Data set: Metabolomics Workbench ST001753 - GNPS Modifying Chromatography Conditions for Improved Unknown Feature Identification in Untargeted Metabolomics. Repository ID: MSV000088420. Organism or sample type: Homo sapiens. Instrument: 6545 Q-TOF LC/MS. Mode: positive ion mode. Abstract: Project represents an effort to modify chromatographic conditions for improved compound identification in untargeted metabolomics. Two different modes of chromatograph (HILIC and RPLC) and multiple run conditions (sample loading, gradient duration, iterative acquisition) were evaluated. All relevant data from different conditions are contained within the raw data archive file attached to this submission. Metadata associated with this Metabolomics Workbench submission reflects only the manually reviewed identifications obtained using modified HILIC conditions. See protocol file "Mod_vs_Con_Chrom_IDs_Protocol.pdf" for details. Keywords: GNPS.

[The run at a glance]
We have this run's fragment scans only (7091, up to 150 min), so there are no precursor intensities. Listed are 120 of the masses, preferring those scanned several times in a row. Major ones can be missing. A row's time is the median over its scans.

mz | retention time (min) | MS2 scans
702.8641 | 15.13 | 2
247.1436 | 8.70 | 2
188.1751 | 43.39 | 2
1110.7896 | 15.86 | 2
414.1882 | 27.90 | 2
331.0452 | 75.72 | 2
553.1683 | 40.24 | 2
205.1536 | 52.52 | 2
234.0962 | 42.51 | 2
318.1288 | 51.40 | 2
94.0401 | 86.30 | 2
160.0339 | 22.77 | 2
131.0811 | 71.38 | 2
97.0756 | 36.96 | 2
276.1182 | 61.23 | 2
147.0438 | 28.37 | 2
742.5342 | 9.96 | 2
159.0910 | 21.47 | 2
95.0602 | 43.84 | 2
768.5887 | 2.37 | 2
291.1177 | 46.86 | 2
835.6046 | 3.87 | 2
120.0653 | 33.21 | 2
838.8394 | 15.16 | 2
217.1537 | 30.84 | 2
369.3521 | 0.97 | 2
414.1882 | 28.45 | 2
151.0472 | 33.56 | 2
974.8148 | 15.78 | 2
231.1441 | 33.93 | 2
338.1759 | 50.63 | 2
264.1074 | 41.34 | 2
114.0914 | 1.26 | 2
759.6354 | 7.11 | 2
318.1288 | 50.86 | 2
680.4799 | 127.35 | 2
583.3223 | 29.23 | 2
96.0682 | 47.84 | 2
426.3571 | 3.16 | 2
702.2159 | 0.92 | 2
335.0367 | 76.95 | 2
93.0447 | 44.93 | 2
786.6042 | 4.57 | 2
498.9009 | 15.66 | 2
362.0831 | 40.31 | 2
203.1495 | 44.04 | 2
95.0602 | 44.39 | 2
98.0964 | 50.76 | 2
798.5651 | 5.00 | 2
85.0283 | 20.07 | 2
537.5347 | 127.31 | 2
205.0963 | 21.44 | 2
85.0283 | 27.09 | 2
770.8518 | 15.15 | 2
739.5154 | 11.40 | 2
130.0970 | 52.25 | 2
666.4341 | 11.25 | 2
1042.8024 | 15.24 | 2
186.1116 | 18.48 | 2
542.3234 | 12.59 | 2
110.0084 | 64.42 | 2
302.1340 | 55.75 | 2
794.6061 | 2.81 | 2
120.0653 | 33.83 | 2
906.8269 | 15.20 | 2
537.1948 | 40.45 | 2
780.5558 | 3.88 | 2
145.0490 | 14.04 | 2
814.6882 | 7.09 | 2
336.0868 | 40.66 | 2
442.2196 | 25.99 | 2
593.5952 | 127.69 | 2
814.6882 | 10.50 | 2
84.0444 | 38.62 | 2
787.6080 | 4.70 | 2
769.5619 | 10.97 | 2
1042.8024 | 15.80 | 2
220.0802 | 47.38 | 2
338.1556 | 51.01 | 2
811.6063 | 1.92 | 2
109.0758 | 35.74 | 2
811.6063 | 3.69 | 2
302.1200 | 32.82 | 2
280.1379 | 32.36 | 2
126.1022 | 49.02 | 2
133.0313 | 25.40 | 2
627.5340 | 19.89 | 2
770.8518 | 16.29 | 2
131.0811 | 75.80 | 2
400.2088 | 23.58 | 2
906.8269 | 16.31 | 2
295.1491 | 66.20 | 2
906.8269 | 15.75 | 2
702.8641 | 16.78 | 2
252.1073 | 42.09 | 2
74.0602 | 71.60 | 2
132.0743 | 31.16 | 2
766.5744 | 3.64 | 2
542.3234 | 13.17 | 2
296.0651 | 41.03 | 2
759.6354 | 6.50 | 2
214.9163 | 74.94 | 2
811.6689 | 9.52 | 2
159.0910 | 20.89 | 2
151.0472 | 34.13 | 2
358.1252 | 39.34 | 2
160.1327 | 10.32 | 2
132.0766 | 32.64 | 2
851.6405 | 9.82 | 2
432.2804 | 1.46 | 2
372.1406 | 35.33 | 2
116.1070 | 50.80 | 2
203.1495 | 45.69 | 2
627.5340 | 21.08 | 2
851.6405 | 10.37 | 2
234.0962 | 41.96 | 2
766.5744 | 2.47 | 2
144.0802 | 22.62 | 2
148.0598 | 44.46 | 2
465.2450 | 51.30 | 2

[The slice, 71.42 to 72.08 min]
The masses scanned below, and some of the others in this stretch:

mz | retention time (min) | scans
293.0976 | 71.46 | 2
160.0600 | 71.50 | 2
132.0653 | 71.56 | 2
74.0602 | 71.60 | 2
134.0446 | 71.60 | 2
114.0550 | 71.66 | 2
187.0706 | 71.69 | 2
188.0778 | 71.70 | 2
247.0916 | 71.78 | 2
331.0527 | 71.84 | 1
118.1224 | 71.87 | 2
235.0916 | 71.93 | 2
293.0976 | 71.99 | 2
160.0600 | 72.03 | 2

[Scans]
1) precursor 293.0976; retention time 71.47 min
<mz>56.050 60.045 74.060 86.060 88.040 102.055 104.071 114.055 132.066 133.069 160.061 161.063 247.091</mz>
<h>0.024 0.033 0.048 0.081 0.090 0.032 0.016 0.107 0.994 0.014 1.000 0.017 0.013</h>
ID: [M+H]+, C10H16N2O8, N(CCN(CC(=O)O)CC(=O)O)(CC(=O)O)CC(=O)O, EDTA [level 2] Regioisomers cannot be ruled out by MS2. Compound class: Carboxylic acids and derivatives.
Peak assignments:
  m/z 247.091 C9H15N2O6+ (CH2O2 lost)
  m/z 160.061 C6H10NO4+ (*CCN(CC(=O)O)CC(=O)O)
  m/z 132.066 C5H10NO3+
  m/z 114.055 C5H8NO2+
  m/z 104.071 C4H10NO2+
  m/z 102.055 C4H8NO2+
  m/z 88.040 C3H6NO2+
  m/z 86.060 C4H8NO+
  m/z 74.060 C3H8NO+
  m/z 60.045 C2H6NO+
  m/z 56.050 C3H6N+

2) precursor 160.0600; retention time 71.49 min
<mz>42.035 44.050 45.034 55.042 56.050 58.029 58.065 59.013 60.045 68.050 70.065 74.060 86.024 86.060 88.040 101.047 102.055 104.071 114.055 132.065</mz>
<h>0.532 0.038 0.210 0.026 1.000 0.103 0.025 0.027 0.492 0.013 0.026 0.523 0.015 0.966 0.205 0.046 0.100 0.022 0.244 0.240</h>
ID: Ion formula C6H10NO4+; adduct and structure open. Confidence 0.99. Class: Carboxylic acids and derivatives.
Peak assignments:
  m/z 132.065 C5H10NO3+ (CO lost)
  m/z 114.055 C5H8NO2+ (CH2O2 lost)
  m/z 102.055 C4H8NO2+ (C2H2O2 lost)
  m/z 88.040 C3H6NO2+ (C3H4O2 lost)
  m/z 86.060 C4H8NO+ (C2H2O3 lost)
  m/z 74.060 C3H8NO+ (C3H2O3 lost)
  m/z 60.045 C2H6NO+
  m/z 58.029 C2H4NO+
  m/z 56.050 C3H6N+
  m/z 45.034 C2H5O+
  m/z 42.035 C2H4N+

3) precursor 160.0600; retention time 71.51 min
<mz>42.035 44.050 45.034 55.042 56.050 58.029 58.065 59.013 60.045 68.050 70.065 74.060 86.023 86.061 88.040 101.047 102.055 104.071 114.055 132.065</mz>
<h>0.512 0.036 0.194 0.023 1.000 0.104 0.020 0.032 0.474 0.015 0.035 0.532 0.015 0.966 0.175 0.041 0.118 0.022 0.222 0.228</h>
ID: Ion formula C6H10NO4+; adduct and structure open. Confidence 0.99. Class: Carboxylic acids and derivatives.
Peak assignments:
  m/z 132.065 C5H10NO3+ (CO lost)
  m/z 114.055 C5H8NO2+ (CH2O2 lost)
  m/z 102.055 C4H8NO2+ (C2H2O2 lost)
  m/z 88.040 C3H6NO2+ (C3H4O2 lost)
  m/z 86.061 C4H8NO+ (C2H2O3 lost)
  m/z 74.060 C3H8NO+ (C3H2O3 lost)
  m/z 60.045 C2H6NO+
  m/z 58.029 C2H4NO+
  m/z 56.050 C3H6N+
  m/z 45.034 C2H5O+
  m/z 42.035 C2H4N+

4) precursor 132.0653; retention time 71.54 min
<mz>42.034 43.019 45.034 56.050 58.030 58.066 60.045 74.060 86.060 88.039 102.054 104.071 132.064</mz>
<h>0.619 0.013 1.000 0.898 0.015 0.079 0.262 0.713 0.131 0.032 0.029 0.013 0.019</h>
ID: Ion formula C5H10NO3+; adduct and structure open. Confidence 0.95.
Peak assignments:
  m/z 86.060 C4H8NO+ (CH2O2 lost)
  m/z 74.060 C3H8NO+ (C2H2O2 lost)
  m/z 60.045 C2H6NO+ (C3H4O2 lost)
  m/z 58.066 C3H8N+ (C2H2O3 lost)
  m/z 56.050 C3H6N+ (C2H4O3 lost)
  m/z 45.034 C2H5O+ (C3H5NO2 lost)
  m/z 42.034 C2H4N+ (C3H6O3 lost)

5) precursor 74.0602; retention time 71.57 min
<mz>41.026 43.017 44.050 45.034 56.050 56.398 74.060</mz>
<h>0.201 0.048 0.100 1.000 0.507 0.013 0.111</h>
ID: C3H8NO+; most likely C3H7NO as [M+H]+. No structure assigned. Confidence 0.99.
Peak assignments:
  m/z 74.060 precursor
  m/z 56.050 C3H6N+ (H2O lost)
  m/z 45.034 C2H5O+ (CH3N lost)
  m/z 44.050 C2H6N+ (CH2O lost)
  m/z 43.017 C2H3O+ (CH5N lost)

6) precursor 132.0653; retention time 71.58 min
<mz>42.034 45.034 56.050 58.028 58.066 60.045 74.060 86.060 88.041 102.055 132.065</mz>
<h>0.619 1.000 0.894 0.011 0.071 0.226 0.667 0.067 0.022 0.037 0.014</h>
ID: C5H10NO3+; most likely C5H9NO3 as [M+H]+. No structure assigned. Confidence 0.91.
Peak assignments:
  m/z 132.065 precursor
  m/z 86.060 C4H8NO+ (CH2O2 lost)
  m/z 74.060 C3H8NO+ (C2H2O2 lost)
  m/z 60.045 C2H6NO+ (C3H4O2 lost)
  m/z 58.066 C3H8N+ (C2H2O3 lost)
  m/z 56.050 C3H6N+ (C2H4O3 lost)
  m/z 45.034 C2H5O+ (C3H5NO2 lost)
  m/z 42.034 C2H4N+ (C3H6O3 lost)
Possible structures for C5H9NO3 [M+H]+ (probability):
  3-(2-hydroxyethyl)-1,3-oxazolidin-5-one, O=C1CN(CCO)CO1, p=0.06
  2-(1,3-oxazolidin-3-yl)acetic acid, O=C(O)CN1CCOC1, p=0.06
  other, p=0.88

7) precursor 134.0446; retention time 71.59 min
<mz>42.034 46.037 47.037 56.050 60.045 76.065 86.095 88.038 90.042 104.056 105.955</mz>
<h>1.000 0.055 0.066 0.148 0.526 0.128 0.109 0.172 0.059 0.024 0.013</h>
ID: Likely Iminodiacetic acid, O=C(O)CNCC(=O)O (C4H7NO4, [M+H]+). Confidence 0.74.
Peak assignments:
  m/z 88.038 C3H6NO2+ (CH2O2 lost)
  m/z 60.045 C2H6NO+ (C2H2O3 lost)
  m/z 56.050 C3H6N+ (CH2O4 lost)
  m/z 42.034 C2H4N+ (C2H4O4 lost)
Possible structures for C4H7NO4 [M+H]+ (probability):
  Iminodiacetic acid, O=C(O)CNCC(=O)O, p=0.74
  other, p=0.26

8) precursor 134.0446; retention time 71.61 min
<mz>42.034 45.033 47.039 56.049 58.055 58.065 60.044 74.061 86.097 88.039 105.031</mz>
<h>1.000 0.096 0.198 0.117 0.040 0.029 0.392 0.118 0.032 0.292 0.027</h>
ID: Likely Iminodiacetic acid, O=C(O)CNCC(=O)O (C4H7NO4, [M+H]+). Confidence 0.75. Class: Carboxylic acids and derivatives.
Peak assignments:
  m/z 88.039 C3H6NO2+ (CH2O2 lost)
  m/z 60.044 C2H6NO+ (C2H2O3 lost)
  m/z 56.049 C3H6N+ (CH2O4 lost)
  m/z 45.033 C2H5O+ (C2H3NO3 lost)
  m/z 42.034 C2H4N+ (C2H4O4 lost)
Possible structures for C4H7NO4 [M+H]+ (probability):
  Iminodiacetic acid, O=C(O)CNCC(=O)O, p=0.75
  other, p=0.25

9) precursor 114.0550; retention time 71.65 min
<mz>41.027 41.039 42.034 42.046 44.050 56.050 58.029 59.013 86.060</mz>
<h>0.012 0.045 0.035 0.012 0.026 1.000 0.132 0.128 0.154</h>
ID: C5H8NO2+; most likely C5H7NO2 as [M+H]+. No structure assigned. Confidence 0.87.
Peak assignments:
  m/z 86.060 C4H8NO+ (CO lost)
  m/z 59.013 C2H3O2+ (C3H5N lost)
  m/z 58.029 C2H4NO+ (C3H4O lost)
  m/z 56.050 C3H6N+ (C2H2O2 lost)
  m/z 41.039 C3H5+ (C2H3NO2 lost)
Possible structures for C5H7NO2 [M+H]+ (probability):
  N-Methylsuccinimide, CN1C(=O)CCC1=O, p=0.18
  2-ethylidene-1,3-oxazolidin-4-one, CC=C1NC(=O)CO1, p=0.03
  other, p=0.79

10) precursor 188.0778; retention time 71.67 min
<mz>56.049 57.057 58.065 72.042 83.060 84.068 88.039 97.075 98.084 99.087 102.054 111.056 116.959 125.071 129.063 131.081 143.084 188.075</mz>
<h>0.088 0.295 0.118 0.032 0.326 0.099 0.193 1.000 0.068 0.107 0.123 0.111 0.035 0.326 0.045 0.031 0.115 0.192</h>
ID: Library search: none. Formula: undetermined. Fragments with one fitting formula: 111.056 C5H7N2O+, 97.075 C5H9N2+, 83.060 C4H7N2+, 58.065 C3H8N+, 56.049 C3H6N+.

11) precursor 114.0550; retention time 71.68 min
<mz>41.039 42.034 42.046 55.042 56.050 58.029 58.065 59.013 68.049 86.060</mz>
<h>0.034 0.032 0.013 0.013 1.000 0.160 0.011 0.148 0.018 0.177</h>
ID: Ion formula C5H8NO2+; adduct and structure open. Confidence 0.91.
Peak assignments:
  m/z 86.060 C4H8NO+ (CO lost)
  m/z 59.013 C2H3O2+ (C3H5N lost)
  m/z 58.029 C2H4NO+ (C3H4O lost)
  m/z 56.050 C3H6N+ (C2H2O2 lost)

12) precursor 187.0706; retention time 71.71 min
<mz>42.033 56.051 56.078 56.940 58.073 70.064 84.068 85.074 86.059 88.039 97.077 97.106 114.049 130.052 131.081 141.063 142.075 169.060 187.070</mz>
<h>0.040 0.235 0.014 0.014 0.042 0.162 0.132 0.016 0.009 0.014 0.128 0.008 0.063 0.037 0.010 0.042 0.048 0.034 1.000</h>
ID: C7H11N2O4+; most likely C7H10N2O4 as [M+H]+. No structure assigned. Confidence 0.89.
Peak assignments:
  m/z 187.070 precursor
  m/z 169.060 C7H9N2O3+ (H2O lost)
  m/z 131.081 C5H11N2O2+ (C2O2 lost)
  m/z 97.077 C5H9N2+ (C2H2O4 lost)
  m/z 88.039 C3H6NO2+ (C4H5NO2 lost)
  m/z 70.064 C4H8N+
  m/z 42.033 C2H4N+
Possible structures for C7H10N2O4 [M+H]+ (probability):
  3-(4-methyl-2,5-dioxoimidazolidin-4-yl)propanoic acid, CC1(CCC(=O)O)NC(=O)NC1=O, p=0.10
  CC1CN=C(C(=O)O)N1CC(=O)O, p=0.06
  NC1CCCN2OC(=O)C(=O)OC12, p=0.03
  4-oxaldehydoylpiperazine-1-carboxylic acid, O=CC(=O)N1CCN(C(=O)O)CC1, p=0.03
  other, p=0.78

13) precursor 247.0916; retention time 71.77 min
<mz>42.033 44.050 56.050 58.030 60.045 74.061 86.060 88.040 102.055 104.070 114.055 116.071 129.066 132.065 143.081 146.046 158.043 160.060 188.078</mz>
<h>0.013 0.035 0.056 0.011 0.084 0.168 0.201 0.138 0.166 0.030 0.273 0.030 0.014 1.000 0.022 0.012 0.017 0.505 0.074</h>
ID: Ion formula C9H15N2O6+; adduct and structure open. Confidence 1.00.
Peak assignments:
  m/z 160.060 C6H10NO4+ (C3H5NO2 lost)
  m/z 132.065 C5H10NO3+
  m/z 114.055 C5H8NO2+
  m/z 102.055 C4H8NO2+
  m/z 88.040 C3H6NO2+
  m/z 86.060 C4H8NO+
  m/z 74.061 C3H8NO+
  m/z 60.045 C2H6NO+
  m/z 56.050 C3H6N+
Possible structures (probability):
  O=C(O)CN(CO)CCN(CC(=O)O)CC(=O)O as [M+H-H2O]+, p=0.17
  C=[N+](CCN(CC(=O)O)CC(=O)O)CC(=O)O as [M]+, p=0.06
  other, p=0.77

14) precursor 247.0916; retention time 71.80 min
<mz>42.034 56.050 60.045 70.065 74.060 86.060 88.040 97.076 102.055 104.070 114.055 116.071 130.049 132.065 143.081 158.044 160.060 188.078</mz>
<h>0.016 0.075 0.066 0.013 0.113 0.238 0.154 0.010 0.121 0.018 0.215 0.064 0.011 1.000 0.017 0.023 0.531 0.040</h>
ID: Ion formula C9H15N2O6+; adduct and structure open. Confidence 1.00. Class: Carboxylic acids and derivatives.
Peak assignments:
  m/z 160.060 C6H10NO4+ (C3H5NO2 lost)
  m/z 132.065 C5H10NO3+
  m/z 116.071 C5H10NO2+
  m/z 114.055 C5H8NO2+
  m/z 102.055 C4H8NO2+
  m/z 88.040 C3H6NO2+
  m/z 86.060 C4H8NO+
  m/z 74.060 C3H8NO+
  m/z 60.045 C2H6NO+
  m/z 56.050 C3H6N+
Possible structures (probability):
  O=C(O)CN(CO)CCN(CC(=O)O)CC(=O)O as [M+H-H2O]+, p=0.17
  C=[N+](CCN(CC(=O)O)CC(=O)O)CC(=O)O as [M]+, p=0.06
  other, p=0.77

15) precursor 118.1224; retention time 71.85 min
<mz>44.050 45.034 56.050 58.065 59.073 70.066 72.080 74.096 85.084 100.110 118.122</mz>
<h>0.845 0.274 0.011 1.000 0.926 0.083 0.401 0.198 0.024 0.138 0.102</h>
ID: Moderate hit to N,N-Diethylethanolamine, CCN(CC)CCO; C6H15NO as [M+H]+. The formula is firmer than the structure.
Peak assignments:
  m/z 118.122 precursor
  m/z 74.096 C4H12N+ (C2H4O lost)
  m/z 72.080 C4H10N+ (C2H6O lost)
  m/z 70.066 C4H8N+
  m/z 58.065 C3H8N+ (C3H8O lost)
  m/z 56.050 C3H6N+
  m/z 45.034 C2H5O+ (C4H11N lost)
  m/z 44.050 C2H6N+ (C4H10O lost)

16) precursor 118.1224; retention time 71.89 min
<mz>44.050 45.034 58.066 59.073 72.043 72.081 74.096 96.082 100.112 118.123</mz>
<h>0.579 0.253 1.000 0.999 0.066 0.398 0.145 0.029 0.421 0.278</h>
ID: C6H15NO, [M+H]+: N,N-Diethylethanolamine or an isomer (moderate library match). C(O)CN(CC)CC.
Peak assignments:
  m/z 118.123 precursor
  m/z 100.112 C6H14N+ (H2O lost)
  m/z 74.096 C4H12N+ (C2H4O lost)
  m/z 72.081 C4H10N+ (C2H6O lost)
  m/z 58.066 C3H8N+ (C3H8O lost)
  m/z 45.034 C2H5O+ (C4H11N lost)
  m/z 44.050 C2H6N+ (C4H10O lost)

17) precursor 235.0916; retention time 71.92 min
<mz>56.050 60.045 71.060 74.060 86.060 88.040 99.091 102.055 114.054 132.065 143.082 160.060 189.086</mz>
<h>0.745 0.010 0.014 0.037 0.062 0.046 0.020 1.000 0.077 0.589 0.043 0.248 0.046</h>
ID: Likely Ethylenediaminetriacetic acid, O=C(O)CNCCN(CC(=O)O)CC(=O)O (C8H14N2O6, [M+H]+). Confidence 0.70. Class: Carboxylic acids and derivatives.
Peak assignments:
  m/z 189.086 C7H13N2O4+ (CH2O2 lost)
  m/z 160.060 C6H10NO4+ (*CCN(CC(=O)O)CC(=O)O)
  m/z 143.082 C6H11N2O2+ (C2H4O4 lost)
  m/z 132.065 C5H10NO3+
  m/z 114.054 C5H8NO2+
  m/z 102.055 C4H8NO2+ (*CCNCC(=O)O)
  m/z 88.040 C3H6NO2+
  m/z 86.060 C4H8NO+
  m/z 56.050 C3H6N+
Possible structures for C8H14N2O6 [M+H]+ (probability):
  Ethylenediaminetriacetic acid, O=C(O)CNCCN(CC(=O)O)CC(=O)O, p=0.70
  other, p=0.30

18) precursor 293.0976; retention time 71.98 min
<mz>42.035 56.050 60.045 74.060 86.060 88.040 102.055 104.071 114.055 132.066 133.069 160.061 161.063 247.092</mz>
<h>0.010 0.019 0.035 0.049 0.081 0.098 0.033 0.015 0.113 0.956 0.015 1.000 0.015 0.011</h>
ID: C10H16N2O8, seen as [M+H]+. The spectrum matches EDTA, O=C(O)CN(CCN(CC(=O)O)CC(=O)O)CC(=O)O (MSI level 2).
Peak assignments:
  m/z 247.092 C9H15N2O6+ (CH2O2 lost)
  m/z 160.061 C6H10NO4+ (*CCN(CC(=O)O)CC(=O)O)
  m/z 132.066 C5H10NO3+
  m/z 114.055 C5H8NO2+
  m/z 104.071 C4H10NO2+
  m/z 102.055 C4H8NO2+
  m/z 88.040 C3H6NO2+
  m/z 86.060 C4H8NO+
  m/z 74.060 C3H8NO+
  m/z 60.045 C2H6NO+
  m/z 56.050 C3H6N+

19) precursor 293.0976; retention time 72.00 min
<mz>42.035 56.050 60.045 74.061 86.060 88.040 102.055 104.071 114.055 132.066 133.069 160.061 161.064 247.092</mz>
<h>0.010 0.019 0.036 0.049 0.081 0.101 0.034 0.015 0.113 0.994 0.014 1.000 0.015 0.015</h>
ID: Level 2: EDTA | C10H16N2O8 | [M+H]+ | O=C(O)CN(CCN(CC(=O)O)CC(=O)O)CC(=O)O. Class: Organic acids and derivatives > Carboxylic acids and derivatives.
Peak assignments:
  m/z 247.092 C9H15N2O6+ (CH2O2 lost)
  m/z 160.061 C6H10NO4+ (*CCN(CC(=O)O)CC(=O)O)
  m/z 132.066 C5H10NO3+
  m/z 114.055 C5H8NO2+
  m/z 104.071 C4H10NO2+
  m/z 102.055 C4H8NO2+
  m/z 88.040 C3H6NO2+
  m/z 86.060 C4H8NO+
  m/z 74.061 C3H8NO+
  m/z 60.045 C2H6NO+
  m/z 56.050 C3H6N+

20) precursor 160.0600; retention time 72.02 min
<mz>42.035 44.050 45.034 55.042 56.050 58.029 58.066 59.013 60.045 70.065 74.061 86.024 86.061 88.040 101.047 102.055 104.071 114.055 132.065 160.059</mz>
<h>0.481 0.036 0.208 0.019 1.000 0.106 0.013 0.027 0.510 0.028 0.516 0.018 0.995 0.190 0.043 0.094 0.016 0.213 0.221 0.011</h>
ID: Ion formula C6H10NO4+; adduct and structure open. Confidence 0.99. Class: Carboxylic acids and derivatives.
Peak assignments:
  m/z 160.059 precursor
  m/z 132.065 C5H10NO3+ (CO lost)
  m/z 114.055 C5H8NO2+ (CH2O2 lost)
  m/z 102.055 C4H8NO2+ (C2H2O2 lost)
  m/z 88.040 C3H6NO2+ (C3H4O2 lost)
  m/z 86.061 C4H8NO+ (C2H2O3 lost)
  m/z 74.061 C3H8NO+ (C3H2O3 lost)
  m/z 60.045 C2H6NO+
  m/z 58.029 C2H4NO+
  m/z 56.050 C3H6N+
  m/z 45.034 C2H5O+
  m/z 42.035 C2H4N+

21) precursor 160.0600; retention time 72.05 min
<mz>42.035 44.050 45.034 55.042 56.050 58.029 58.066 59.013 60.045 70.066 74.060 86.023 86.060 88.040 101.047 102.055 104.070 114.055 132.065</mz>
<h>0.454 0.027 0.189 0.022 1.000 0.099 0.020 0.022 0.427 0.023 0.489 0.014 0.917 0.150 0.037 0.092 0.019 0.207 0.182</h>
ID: Ion formula C6H10NO4+; adduct and structure open. Confidence 0.99. Class: Carboxylic acids and derivatives.
Peak assignments:
  m/z 132.065 C5H10NO3+ (CO lost)
  m/z 114.055 C5H8NO2+ (CH2O2 lost)
  m/z 102.055 C4H8NO2+ (C2H2O2 lost)
  m/z 88.040 C3H6NO2+ (C3H4O2 lost)
  m/z 86.060 C4H8NO+ (C2H2O3 lost)
  m/z 74.060 C3H8NO+ (C3H2O3 lost)
  m/z 60.045 C2H6NO+
  m/z 58.029 C2H4NO+
  m/z 56.050 C3H6N+
  m/z 45.034 C2H5O+
  m/z 42.035 C2H4N+

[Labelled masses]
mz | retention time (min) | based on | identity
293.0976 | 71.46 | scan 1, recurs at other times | putatively EDTA, C10H16N2O8 [M+H]+, usually a lab contaminant (perhaps background, or a peak's tail)
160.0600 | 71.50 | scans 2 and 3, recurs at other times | C6H10NO4+ (perhaps background, or a peak's tail)
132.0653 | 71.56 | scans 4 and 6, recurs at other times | probably C5H9NO3 [M+H]+ (perhaps background, or a peak's tail)
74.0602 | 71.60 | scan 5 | probably C3H7NO [M+H]+
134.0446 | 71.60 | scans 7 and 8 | likely Iminodiacetic acid, C4H7NO4 [M+H]+
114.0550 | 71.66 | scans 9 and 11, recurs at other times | probably C5H7NO2 [M+H]+ (perhaps background, or a peak's tail)
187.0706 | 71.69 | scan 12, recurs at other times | probably C7H10N2O4 [M+H]+ (perhaps background, or a peak's tail)
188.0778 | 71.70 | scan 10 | unknown
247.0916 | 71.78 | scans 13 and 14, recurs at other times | C9H15N2O6+ (perhaps background, or a peak's tail)
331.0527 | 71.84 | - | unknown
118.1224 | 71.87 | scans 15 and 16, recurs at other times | tentatively N,N-Diethylethanolamine or an isomer, C6H15NO [M+H]+, usually a lab contaminant (perhaps background, or a peak's tail)
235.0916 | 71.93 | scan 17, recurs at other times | likely Ethylenediaminetriacetic acid, C8H14N2O6 [M+H]+ (perhaps background, or a peak's tail)
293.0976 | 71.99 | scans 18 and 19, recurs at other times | putatively EDTA, C10H16N2O8 [M+H]+, usually a lab contaminant (perhaps background, or a peak's tail)
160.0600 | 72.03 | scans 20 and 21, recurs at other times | C6H10NO4+ (perhaps background, or a peak's tail)